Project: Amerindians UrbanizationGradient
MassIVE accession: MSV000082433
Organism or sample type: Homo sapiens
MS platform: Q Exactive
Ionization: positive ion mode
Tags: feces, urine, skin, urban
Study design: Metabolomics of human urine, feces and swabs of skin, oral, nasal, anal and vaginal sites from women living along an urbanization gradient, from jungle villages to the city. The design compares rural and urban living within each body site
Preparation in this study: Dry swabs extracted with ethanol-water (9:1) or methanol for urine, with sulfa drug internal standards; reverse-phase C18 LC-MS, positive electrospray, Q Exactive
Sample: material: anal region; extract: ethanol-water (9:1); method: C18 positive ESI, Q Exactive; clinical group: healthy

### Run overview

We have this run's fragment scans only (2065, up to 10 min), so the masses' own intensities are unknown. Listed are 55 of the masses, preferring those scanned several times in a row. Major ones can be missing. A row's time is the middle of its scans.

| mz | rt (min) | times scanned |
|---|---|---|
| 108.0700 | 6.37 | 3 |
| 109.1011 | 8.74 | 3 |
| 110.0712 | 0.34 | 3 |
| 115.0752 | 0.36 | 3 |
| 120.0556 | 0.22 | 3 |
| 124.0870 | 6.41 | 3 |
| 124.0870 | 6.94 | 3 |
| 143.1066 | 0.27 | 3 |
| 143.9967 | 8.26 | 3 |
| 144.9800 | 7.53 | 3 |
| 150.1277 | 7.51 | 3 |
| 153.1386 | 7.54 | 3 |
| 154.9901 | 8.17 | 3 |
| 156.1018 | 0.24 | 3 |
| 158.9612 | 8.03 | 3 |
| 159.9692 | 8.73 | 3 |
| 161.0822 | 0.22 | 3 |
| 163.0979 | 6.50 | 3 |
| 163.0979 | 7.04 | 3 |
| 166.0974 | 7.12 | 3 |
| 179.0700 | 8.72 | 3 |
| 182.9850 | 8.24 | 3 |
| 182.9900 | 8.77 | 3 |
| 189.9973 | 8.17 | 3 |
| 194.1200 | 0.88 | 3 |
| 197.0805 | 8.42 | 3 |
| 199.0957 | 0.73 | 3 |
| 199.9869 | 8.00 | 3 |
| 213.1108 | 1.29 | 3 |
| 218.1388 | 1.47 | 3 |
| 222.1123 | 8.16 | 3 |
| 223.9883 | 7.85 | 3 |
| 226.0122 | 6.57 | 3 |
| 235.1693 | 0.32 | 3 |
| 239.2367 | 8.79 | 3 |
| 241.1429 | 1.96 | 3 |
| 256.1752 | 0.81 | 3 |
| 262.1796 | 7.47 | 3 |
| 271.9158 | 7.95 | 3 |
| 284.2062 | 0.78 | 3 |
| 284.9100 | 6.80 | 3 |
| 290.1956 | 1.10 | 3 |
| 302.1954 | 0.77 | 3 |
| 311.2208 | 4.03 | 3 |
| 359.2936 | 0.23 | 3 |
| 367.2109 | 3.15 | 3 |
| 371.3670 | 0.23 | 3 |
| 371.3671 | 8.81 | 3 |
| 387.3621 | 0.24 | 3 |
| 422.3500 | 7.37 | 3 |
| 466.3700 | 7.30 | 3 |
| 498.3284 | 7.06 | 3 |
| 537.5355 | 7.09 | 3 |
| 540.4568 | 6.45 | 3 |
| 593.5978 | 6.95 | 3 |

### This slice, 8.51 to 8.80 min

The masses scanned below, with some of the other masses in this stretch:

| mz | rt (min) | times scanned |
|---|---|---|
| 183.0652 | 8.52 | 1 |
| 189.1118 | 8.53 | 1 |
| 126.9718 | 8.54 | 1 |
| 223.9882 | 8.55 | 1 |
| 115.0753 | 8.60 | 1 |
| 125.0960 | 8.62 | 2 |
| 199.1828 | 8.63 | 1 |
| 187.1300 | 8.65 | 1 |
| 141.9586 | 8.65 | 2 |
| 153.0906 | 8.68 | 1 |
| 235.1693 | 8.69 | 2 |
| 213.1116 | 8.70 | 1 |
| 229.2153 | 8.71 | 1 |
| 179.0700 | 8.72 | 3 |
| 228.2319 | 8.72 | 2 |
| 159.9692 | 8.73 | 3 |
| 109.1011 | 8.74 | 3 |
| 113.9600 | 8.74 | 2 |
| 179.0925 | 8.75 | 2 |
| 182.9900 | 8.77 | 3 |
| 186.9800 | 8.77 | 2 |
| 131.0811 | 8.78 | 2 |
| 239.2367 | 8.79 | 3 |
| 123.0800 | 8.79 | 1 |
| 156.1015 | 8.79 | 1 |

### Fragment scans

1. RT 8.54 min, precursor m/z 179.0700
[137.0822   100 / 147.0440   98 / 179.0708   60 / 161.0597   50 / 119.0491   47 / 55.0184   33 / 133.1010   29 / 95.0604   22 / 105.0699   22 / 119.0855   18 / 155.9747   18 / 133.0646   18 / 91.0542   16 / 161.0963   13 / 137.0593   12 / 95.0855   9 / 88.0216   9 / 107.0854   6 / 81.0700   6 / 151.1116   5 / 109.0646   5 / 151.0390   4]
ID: Ion formula C10H11O3+; adduct and structure open.
Annotated peaks:
- 55.0184 C3H3O+
- 81.0700 C6H9+
- 91.0542 C7H7+
- 95.0855 C7H11+
- 105.0699 C8H9+
- 107.0854 C8H11+
- 109.0646 C7H9O+
- 119.0491 C8H7O+
- 133.0646 C9H9O+
- 137.0593 C8H9O2+
- 147.0440 C9H7O2+
- 151.0390 C8H7O3+
- 161.0597 C10H9O2+
- 179.0708 precursor

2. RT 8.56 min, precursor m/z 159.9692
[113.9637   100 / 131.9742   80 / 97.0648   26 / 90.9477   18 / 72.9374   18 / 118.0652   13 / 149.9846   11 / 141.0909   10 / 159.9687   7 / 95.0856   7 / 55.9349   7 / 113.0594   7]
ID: Likely inorganic or metal-containing ion.

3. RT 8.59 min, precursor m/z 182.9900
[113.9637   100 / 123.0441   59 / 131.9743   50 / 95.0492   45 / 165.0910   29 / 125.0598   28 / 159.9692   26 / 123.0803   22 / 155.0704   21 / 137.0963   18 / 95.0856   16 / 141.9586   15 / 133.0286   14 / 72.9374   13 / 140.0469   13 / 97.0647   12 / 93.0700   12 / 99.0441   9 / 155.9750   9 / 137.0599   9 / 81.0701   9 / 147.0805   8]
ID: Likely inorganic or metal-containing ion. This scan alone may not settle the call.

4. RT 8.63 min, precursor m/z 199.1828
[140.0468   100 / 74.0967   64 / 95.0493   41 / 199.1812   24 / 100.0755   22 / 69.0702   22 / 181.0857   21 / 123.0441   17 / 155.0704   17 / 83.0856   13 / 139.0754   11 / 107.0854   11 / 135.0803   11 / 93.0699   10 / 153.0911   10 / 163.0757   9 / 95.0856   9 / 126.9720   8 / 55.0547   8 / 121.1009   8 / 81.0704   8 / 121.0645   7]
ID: Fragments with one fitting formula: 81.0704 C6H9+, 69.0702 C5H9+, 55.0547 C4H7+.

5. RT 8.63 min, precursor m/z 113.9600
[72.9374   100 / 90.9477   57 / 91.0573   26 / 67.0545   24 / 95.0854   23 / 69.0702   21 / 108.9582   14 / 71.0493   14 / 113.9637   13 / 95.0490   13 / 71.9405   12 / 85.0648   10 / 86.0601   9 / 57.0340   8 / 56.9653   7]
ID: Likely inorganic or metal-containing ion. This scan alone may not settle the call.

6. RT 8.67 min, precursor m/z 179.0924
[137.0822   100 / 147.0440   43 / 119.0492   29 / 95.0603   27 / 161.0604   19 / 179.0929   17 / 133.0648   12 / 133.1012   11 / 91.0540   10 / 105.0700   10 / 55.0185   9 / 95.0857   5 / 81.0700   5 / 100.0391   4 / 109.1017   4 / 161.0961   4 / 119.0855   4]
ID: Ion C8H11N4O+, likely [M+H]+ of C8H10N4O; structure open. This scan alone may not settle the call.
Annotated peaks:
- 55.0185 C3H3O+
- 81.0700 C6H9+
- 95.0603 C5H7N2+
- 137.0822 C6H9N4+
- 179.0929 precursor

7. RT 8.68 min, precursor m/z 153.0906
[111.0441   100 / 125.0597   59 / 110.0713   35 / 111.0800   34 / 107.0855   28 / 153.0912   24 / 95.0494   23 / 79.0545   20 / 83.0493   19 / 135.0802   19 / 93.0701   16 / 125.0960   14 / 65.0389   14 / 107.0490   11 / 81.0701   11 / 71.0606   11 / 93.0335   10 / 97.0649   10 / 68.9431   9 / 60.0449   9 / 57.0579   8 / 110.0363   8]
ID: Tentative composition C9H13O2+.
Annotated peaks:
- 65.0389 C5H5+
- 79.0545 C6H7+
- 81.0701 C6H9+
- 83.0493 C5H7O+
- 93.0335 C6H5O+
- 93.0701 C7H9+
- 95.0494 C6H7O+
- 97.0649 C6H9O+
- 107.0490 C7H7O+
- 107.0855 C8H11+
- 111.0441 C6H7O2+
- 111.0800 C7H11O+
- 125.0597 C7H9O2+
- 135.0802 C9H11O+
- 153.0912 precursor

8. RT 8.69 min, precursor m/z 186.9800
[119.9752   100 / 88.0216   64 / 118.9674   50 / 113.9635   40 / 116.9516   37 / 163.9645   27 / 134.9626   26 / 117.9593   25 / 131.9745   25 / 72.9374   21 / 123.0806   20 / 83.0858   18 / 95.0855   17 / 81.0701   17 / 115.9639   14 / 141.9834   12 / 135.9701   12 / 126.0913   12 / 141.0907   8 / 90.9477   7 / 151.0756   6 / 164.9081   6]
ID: Likely inorganic or metal-containing ion.

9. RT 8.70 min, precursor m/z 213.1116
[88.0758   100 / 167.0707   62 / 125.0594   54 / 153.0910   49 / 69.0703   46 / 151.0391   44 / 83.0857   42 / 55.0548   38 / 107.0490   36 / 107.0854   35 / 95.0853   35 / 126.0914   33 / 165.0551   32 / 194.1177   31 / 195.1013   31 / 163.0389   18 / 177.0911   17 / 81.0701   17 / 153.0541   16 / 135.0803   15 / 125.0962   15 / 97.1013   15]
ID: Ion C11H17O4+, likely [M+H]+ of C11H16O4; structure open. This scan alone may not settle the call.
Annotated peaks:
- 55.0548 C4H7+
- 69.0703 C5H9+
- 81.0701 C6H9+
- 83.0857 C6H11+
- 95.0853 C7H11+
- 97.1013 C7H13+
- 107.0490 C7H7O+
- 107.0854 C8H11+
- 125.0594 C7H9O2+
- 135.0803 C9H11O+
- 151.0391 C8H7O3+
- 153.0541 C8H9O3+
- 153.0910 C9H13O2+
- 165.0551 C9H9O3+
- 167.0707 C9H11O3+
- 177.0911 C11H13O2+
- 195.1013 C11H15O3+

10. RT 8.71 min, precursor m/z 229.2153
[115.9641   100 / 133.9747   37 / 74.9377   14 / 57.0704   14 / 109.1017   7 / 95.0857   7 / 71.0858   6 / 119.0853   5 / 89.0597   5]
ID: Ion formula C14H29O2+; adduct and structure open. Some main peaks are unassigned, so the spectrum may be mixed.

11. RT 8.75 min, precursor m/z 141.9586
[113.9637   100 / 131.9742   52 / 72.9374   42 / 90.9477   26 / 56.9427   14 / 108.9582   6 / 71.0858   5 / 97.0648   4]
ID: Likely inorganic or metal-containing ion.

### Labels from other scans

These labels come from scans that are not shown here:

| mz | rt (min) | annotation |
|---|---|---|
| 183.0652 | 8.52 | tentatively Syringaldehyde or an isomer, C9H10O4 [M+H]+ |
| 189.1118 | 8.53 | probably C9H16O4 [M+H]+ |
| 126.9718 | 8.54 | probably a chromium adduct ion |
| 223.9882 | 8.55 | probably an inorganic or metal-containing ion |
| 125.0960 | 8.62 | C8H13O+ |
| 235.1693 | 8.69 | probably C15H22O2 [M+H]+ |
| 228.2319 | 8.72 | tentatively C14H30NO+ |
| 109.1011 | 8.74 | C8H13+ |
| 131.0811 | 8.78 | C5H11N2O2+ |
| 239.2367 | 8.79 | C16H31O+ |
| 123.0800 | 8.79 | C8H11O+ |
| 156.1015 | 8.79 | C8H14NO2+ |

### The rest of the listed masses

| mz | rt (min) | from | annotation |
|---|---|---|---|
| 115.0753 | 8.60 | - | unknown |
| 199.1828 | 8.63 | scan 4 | unknown |
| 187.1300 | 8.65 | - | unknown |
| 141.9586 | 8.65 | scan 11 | probably an inorganic or metal-containing ion |
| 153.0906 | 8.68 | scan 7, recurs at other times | tentatively C9H13O2+ (perhaps background, or a peak's tail) |
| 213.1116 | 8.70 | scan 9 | probably C11H16O4 [M+H]+ |
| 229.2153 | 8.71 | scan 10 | probably C14H29O2+ (the spectrum may be mixed) |
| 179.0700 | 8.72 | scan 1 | C10H11O3+ |
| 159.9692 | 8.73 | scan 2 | probably an inorganic or metal-containing ion |
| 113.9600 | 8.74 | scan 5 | probably an inorganic or metal-containing ion |
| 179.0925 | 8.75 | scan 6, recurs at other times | probably C8H10N4O [M+H]+ (perhaps background, or a peak's tail) |
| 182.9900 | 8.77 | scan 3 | probably an inorganic or metal-containing ion |
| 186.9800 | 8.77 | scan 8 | probably an inorganic or metal-containing ion |